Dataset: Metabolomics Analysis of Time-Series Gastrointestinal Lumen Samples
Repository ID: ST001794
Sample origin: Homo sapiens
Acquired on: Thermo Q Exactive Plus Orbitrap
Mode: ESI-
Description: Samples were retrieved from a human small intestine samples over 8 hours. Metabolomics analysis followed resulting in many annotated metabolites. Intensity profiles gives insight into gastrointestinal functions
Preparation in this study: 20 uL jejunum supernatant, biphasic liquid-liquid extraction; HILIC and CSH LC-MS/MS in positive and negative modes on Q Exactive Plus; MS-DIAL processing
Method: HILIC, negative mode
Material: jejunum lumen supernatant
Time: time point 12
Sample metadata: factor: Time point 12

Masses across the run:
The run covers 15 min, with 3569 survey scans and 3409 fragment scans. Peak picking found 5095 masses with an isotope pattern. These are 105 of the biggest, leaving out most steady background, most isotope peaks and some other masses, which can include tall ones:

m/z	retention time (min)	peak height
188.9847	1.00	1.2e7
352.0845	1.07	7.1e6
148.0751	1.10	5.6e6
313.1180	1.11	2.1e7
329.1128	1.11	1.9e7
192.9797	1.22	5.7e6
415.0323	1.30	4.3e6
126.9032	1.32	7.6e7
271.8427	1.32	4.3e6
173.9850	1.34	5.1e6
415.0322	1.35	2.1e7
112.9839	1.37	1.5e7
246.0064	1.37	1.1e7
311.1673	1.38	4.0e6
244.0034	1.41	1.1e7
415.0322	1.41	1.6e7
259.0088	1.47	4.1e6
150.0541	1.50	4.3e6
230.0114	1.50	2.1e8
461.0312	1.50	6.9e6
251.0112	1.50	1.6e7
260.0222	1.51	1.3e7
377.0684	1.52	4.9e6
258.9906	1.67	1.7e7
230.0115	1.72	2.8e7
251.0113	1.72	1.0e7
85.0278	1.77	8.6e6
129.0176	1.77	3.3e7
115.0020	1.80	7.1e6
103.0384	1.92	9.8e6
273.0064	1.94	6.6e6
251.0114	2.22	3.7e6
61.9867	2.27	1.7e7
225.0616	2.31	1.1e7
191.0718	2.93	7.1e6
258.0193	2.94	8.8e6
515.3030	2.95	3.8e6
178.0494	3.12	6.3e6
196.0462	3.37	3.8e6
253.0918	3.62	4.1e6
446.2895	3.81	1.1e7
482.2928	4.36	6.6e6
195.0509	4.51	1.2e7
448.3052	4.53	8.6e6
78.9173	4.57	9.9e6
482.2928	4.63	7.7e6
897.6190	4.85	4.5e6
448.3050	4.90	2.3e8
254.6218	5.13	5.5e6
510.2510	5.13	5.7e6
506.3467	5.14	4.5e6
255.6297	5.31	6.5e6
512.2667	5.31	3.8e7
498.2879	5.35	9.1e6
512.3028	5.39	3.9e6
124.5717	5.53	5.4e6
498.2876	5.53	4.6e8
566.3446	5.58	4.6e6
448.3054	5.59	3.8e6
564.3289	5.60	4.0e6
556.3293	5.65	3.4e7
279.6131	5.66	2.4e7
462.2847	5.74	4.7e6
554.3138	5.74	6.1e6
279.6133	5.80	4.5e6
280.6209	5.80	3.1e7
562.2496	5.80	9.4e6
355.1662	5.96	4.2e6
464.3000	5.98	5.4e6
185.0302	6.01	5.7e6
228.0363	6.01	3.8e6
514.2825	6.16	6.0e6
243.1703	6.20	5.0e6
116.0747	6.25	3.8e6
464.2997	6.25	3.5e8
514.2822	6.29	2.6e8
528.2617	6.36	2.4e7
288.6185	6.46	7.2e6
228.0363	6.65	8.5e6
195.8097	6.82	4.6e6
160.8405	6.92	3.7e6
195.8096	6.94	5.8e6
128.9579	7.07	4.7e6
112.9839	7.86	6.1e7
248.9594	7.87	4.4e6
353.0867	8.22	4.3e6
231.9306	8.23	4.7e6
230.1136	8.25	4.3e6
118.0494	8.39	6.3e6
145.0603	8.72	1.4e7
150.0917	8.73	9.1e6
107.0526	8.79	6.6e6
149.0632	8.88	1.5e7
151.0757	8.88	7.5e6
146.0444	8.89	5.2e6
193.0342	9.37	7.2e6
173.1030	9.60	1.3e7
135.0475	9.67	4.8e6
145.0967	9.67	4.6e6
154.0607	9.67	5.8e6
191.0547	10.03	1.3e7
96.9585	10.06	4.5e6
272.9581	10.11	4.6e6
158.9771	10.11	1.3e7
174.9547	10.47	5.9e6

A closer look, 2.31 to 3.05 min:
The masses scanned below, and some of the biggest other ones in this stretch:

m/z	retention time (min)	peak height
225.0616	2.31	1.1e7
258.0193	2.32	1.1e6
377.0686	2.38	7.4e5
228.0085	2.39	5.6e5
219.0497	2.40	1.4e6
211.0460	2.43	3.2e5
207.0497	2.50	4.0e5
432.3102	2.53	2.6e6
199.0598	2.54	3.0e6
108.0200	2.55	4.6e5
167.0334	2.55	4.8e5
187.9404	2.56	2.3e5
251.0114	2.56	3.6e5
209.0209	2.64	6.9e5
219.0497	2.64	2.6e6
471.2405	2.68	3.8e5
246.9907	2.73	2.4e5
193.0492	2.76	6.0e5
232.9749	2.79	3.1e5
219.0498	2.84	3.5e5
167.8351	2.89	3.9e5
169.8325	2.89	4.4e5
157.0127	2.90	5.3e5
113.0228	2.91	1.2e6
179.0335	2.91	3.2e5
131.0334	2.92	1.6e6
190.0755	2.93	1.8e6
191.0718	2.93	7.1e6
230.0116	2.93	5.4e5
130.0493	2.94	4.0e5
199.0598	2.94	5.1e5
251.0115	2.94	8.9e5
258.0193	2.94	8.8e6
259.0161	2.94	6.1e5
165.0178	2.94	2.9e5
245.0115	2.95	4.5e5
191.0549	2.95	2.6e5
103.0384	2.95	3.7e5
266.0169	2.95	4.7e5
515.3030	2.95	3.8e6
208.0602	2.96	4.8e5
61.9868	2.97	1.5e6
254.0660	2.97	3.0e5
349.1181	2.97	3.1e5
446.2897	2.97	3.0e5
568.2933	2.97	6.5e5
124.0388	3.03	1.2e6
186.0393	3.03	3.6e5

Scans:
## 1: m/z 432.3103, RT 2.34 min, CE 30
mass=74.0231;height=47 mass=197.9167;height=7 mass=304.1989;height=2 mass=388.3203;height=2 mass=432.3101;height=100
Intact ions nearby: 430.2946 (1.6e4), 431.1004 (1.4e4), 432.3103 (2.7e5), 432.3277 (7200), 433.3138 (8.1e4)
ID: Likely Glycolithocholic acid, CC(CCC(=O)NCC(=O)O)C1CCC2C3CCC4CC(O)CCC4(C)C3CCC12C or a close isomer (C26H43NO4, [M-H]-). Likely class: Steroids and steroid derivatives.
Structure candidates for C26H43NO4 [M-H]-, most likely first:
Glycolithocholic acid, CC(CCC(=O)NCC(=O)O)C1CCC2C3CCC4CC(O)CCC4(C)C3CCC12C (21%)
CC(CC(O)C(=O)NCC(=O)O)C1CCC2C3CCC4CCCCC4(C)C3CCC12C (7%)
none of these (72%)
Annotated peaks:
74.0231 C2H4NO2-
432.3101 C26H42NO4- precursor

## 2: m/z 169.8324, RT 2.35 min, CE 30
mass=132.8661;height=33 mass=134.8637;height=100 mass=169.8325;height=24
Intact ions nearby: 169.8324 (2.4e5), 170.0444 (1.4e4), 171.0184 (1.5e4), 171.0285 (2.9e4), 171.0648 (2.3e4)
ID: Likely inorganic or metal-containing ion. This scan alone may not settle the call.

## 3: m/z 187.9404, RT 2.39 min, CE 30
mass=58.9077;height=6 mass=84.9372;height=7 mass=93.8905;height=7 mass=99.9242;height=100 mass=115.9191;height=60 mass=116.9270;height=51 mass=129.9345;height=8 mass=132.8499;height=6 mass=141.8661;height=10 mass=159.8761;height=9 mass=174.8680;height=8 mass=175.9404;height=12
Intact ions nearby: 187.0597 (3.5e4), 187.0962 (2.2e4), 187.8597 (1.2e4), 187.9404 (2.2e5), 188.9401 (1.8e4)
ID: Likely inorganic or metal-containing ion.

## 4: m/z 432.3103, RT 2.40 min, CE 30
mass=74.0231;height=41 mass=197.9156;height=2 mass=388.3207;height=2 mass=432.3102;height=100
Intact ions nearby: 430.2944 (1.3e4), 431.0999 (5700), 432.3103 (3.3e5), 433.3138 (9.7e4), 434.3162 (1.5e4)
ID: Likely Glycolithocholic acid, CC(CCC(=O)NCC(=O)O)C1CCC2C3CCC4CC(O)CCC4(C)C3CCC12C or a close isomer (C26H43NO4, [M-H]-). Likely class: Steroids and steroid derivatives.
Structure candidates for C26H43NO4 [M-H]-, most likely first:
Glycolithocholic acid, CC(CCC(=O)NCC(=O)O)C1CCC2C3CCC4CC(O)CCC4(C)C3CCC12C (21%)
CC(CC(O)C(=O)NCC(=O)O)C1CCC2C3CCC4CCCCC4(C)C3CCC12C (7%)
none of these (72%)
Annotated peaks:
74.0231 C2H4NO2-
432.3102 C26H42NO4- precursor

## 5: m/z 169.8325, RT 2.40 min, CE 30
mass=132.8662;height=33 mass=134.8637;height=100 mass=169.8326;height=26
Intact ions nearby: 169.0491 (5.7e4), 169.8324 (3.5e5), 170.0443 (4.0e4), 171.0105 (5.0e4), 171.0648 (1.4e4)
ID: Likely inorganic or metal-containing ion. This scan alone may not settle the call.

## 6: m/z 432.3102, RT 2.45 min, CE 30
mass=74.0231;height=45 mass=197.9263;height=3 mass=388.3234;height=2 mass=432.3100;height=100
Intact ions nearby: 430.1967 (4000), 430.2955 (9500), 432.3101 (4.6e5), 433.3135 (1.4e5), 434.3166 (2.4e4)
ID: [M-H]- of C26H43NO4, probably Glycolithocholic acid, CC(CCC(=O)NCC(=O)O)C1CCC2C3CCC4CC(O)CCC4(C)C3CCC12C. Likely class: Steroids and steroid derivatives.
Structure candidates for C26H43NO4 [M-H]-, most likely first:
Glycolithocholic acid, CC(CCC(=O)NCC(=O)O)C1CCC2C3CCC4CC(O)CCC4(C)C3CCC12C (73%)
none of these (27%)
Annotated peaks:
74.0231 C2H4NO2- glycinate
432.3100 C26H42NO4- precursor

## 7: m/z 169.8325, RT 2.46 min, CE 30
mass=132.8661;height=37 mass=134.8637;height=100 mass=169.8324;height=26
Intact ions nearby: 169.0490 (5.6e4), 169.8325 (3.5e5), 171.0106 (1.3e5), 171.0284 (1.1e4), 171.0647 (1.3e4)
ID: Likely inorganic or metal-containing ion. This scan alone may not settle the call.

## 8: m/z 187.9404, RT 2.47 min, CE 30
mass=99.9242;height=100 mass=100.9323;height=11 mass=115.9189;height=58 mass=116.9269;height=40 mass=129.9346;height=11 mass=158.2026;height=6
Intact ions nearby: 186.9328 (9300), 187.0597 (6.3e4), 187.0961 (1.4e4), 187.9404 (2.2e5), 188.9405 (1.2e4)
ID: Likely inorganic or metal-containing ion.

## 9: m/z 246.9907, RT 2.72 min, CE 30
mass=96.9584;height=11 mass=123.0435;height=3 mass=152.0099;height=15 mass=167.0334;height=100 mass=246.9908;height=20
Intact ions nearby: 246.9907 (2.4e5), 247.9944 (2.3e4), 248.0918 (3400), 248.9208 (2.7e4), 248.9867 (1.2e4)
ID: Likely vanillic acid sulfateacid lactone, COc1cc(C(=O)O)ccc1OS(=O)(=O)O or a close isomer (C8H8O7S, [M-H]-). Likely class: Benzene and substituted derivatives.
Structure candidates for C8H8O7S [M-H]-, most likely first:
vanillic acid sulfateacid lactone, COc1cc(C(=O)O)ccc1OS(=O)(=O)O (45%)
4-methoxy-3-(sulfooxy)benzoic acid, COc1ccc(C(=O)O)cc1OS(=O)(=O)O (10%)
none of these (45%)
Annotated peaks:
96.9584 HO4S-
152.0099 C7H4O4-•
167.0334 C8H7O4- loss of SO3
246.9908 C8H7O7S- precursor

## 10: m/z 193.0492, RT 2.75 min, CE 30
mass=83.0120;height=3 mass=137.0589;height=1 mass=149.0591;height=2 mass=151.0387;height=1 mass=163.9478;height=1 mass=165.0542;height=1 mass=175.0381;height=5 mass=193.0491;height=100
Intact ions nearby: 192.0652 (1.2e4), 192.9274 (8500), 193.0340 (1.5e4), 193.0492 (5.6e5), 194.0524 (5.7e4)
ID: C10H9O4-; most likely C10H10O4 as [M-H]-. No structure assigned.
Annotated peaks:
83.0120 C4H3O2-
137.0589 C8H9O2- loss of C2O2
149.0591 C9H9O2- loss of CO2
151.0387 C8H7O3- loss of C2H2O
165.0542 C9H9O3- loss of CO
175.0381 C10H7O3- loss of H2O
193.0491 C10H9O4- precursor

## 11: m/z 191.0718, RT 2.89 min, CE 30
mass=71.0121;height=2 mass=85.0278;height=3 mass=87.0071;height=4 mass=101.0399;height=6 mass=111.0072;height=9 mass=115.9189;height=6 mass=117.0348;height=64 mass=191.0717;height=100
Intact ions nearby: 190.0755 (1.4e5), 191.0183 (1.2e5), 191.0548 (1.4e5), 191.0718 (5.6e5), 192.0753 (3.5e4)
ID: Low-mass fragments fit 87.0071 C3H3O3-.

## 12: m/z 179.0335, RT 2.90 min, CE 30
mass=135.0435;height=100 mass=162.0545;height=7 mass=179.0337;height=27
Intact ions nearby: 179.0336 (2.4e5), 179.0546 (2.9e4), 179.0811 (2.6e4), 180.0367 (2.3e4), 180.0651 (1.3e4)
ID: Likely Caffeic acid, O=C(O)C=Cc1ccc(O)c(O)c1 or a close isomer (C9H8O4, [M-H]-). Likely class: Cinnamic acids and derivatives.
Structure candidates for C9H8O4 [M-H]-, most likely first:
Caffeic acid, O=C(O)C=Cc1ccc(O)c(O)c1 (42%)
none of these (58%)
Annotated peaks:
135.0435 C8H7O2- loss of CO2
179.0337 C9H7O4- precursor

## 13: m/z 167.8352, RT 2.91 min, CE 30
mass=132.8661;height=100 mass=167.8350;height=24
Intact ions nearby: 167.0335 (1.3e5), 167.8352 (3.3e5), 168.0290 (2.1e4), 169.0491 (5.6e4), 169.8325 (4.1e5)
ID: Likely inorganic or metal-containing ion.

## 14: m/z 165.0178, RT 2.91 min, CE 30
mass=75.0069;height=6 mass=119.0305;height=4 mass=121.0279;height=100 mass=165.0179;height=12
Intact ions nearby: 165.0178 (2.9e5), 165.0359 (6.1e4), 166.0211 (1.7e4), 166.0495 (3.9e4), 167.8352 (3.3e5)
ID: C8H5O4-; most likely C8H6O4 as [M-H]-. No structure assigned.
Annotated peaks:
121.0279 C7H5O2- loss of CO2
165.0179 C8H5O4- precursor

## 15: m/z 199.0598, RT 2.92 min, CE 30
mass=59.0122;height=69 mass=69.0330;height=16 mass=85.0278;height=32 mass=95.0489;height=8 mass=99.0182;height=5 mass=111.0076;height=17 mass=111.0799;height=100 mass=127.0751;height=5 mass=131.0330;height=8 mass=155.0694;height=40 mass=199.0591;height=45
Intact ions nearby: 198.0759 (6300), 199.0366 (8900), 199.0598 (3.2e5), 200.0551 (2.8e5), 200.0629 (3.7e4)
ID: Best ion formula, uncertain: C9H11O5-.
Annotated peaks:
69.0330 C4H5O-
85.0278 C4H5O2-
95.0489 C6H7O-
111.0076 C5H3O3- loss of C4H8O2
111.0799 C7H11O- loss of C2O4
127.0751 C7H11O2- loss of C2O3
131.0330 C5H7O4- loss of C4H4O
155.0694 C8H11O3- loss of CO2
199.0591 C9H11O5- precursor

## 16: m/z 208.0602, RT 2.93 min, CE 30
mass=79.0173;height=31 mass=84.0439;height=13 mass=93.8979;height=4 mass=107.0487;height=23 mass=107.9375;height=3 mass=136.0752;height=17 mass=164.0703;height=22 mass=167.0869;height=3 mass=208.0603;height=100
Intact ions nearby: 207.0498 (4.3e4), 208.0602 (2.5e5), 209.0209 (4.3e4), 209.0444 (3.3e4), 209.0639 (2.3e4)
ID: Best ion formula, uncertain: C10H10NO4-.
Structure candidates for C10H11NO4 [M-H]-, most likely first:
CN1CC23C=CC(O2)C(C(=O)O)C3C1=O (12%)
1-(furan-2-ylmethyl)-5-oxopyrrolidine-2-carboxylic acid, O=C(O)C1CCC(=O)N1Cc1ccco1 (8%)
none of these (80%)
Annotated peaks:
79.0173 C5H3O-
84.0439 C4H6NO-
107.0487 C7H7O-
136.0752 C8H10NO- loss of C2O3
164.0703 C9H10NO2- loss of CO2
208.0603 C10H10NO4- precursor

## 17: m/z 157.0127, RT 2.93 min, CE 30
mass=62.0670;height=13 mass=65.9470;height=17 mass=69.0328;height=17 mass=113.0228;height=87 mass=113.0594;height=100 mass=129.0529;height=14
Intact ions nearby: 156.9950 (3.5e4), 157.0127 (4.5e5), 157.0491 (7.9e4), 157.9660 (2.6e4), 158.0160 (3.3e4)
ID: Mass differences fit CO2 to 113.0228. Low-mass fragments fit 113.0228 C5H5O3-.

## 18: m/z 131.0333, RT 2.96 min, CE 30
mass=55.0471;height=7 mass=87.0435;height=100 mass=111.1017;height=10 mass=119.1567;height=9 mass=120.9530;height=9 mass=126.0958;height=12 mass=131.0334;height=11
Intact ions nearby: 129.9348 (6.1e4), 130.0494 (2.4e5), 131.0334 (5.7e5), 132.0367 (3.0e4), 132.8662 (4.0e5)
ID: Mass differences fit CO2 to 87.0435. Low-mass fragments fit 87.0435 C4H7O2-.

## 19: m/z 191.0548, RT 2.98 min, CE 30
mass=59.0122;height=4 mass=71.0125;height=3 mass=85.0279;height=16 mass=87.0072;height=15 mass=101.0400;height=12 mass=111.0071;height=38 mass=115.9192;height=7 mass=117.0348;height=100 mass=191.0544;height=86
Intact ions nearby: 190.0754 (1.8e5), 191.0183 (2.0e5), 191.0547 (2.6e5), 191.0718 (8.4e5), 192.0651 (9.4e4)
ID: The ion is C7H11O6-. This scan alone may not settle the call. The spectrum may be mixed.

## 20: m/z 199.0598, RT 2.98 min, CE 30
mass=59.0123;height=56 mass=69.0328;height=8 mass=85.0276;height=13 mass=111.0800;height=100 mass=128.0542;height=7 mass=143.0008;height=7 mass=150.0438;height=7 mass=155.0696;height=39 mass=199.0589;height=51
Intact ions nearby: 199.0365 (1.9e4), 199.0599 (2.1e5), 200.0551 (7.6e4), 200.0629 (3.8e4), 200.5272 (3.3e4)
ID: Best ion formula, uncertain: C9H11O5-.
Annotated peaks:
59.0123 C2H3O2-
111.0800 C7H11O- loss of C2O4
155.0696 C8H11O3- loss of CO2
199.0589 C9H11O5- precursor

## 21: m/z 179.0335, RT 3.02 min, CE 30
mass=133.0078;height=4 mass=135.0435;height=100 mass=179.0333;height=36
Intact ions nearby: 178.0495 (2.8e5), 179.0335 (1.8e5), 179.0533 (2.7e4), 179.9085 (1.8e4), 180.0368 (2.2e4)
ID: C9H7O4-; most likely C9H8O4 as [M-H]-. No structure assigned. This scan alone may not settle the call.
Structure candidates for C9H8O4 [M-H]-, most likely first:
Caffeic acid, O=C(O)C=Cc1ccc(O)c(O)c1 (26%)
2,3-Dihydroxycinnamic acid, O=C(O)C=Cc1cccc(O)c1O (6%)
COC(=O)c1ccc(C(=O)O)cc1 (5%)
none of these (63%)
Annotated peaks:
135.0435 C8H7O2- loss of CO2
179.0333 C9H7O4- precursor

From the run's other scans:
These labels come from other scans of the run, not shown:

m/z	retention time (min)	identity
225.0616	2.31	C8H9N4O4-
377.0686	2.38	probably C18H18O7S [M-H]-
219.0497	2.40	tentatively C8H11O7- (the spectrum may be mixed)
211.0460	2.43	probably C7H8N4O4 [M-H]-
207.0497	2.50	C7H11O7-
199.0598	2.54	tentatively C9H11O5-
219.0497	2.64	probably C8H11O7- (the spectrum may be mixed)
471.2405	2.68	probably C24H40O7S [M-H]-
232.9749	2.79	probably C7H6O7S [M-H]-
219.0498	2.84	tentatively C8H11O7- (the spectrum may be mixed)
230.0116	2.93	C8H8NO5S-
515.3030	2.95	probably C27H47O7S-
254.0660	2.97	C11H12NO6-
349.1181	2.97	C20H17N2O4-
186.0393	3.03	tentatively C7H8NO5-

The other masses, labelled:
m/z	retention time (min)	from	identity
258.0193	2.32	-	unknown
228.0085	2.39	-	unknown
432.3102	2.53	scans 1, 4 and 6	likely Glycolithocholic acid or an isomer, C26H43NO4 [M-H]-
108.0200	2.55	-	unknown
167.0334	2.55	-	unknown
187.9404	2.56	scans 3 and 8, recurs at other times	probably an inorganic or metal-containing ion (perhaps background, or a peak's tail)
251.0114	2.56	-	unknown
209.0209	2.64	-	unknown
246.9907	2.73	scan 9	likely vanillic acid sulfateacid lactone or an isomer, C8H8O7S [M-H]-
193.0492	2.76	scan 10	probably C10H10O4 [M-H]-
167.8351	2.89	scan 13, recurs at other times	probably an inorganic or metal-containing ion (perhaps background, or a peak's tail)
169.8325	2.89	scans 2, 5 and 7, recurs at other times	probably an inorganic or metal-containing ion (perhaps background, or a peak's tail)
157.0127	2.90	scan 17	unknown
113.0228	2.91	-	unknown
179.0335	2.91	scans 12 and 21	likely Caffeic acid or an isomer, C9H8O4 [M-H]-
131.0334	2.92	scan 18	unknown
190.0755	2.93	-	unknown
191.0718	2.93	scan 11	unknown
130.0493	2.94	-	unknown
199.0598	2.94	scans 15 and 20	tentatively C9H11O5-
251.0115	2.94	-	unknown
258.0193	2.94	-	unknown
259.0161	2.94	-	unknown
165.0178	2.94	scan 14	probably C8H6O4 [M-H]-
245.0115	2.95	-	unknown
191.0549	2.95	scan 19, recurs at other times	probably C7H11O6- (the spectrum may be mixed) (perhaps background, or a peak's tail)
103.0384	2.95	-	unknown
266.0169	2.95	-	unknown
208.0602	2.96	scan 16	tentatively C10H10NO4-
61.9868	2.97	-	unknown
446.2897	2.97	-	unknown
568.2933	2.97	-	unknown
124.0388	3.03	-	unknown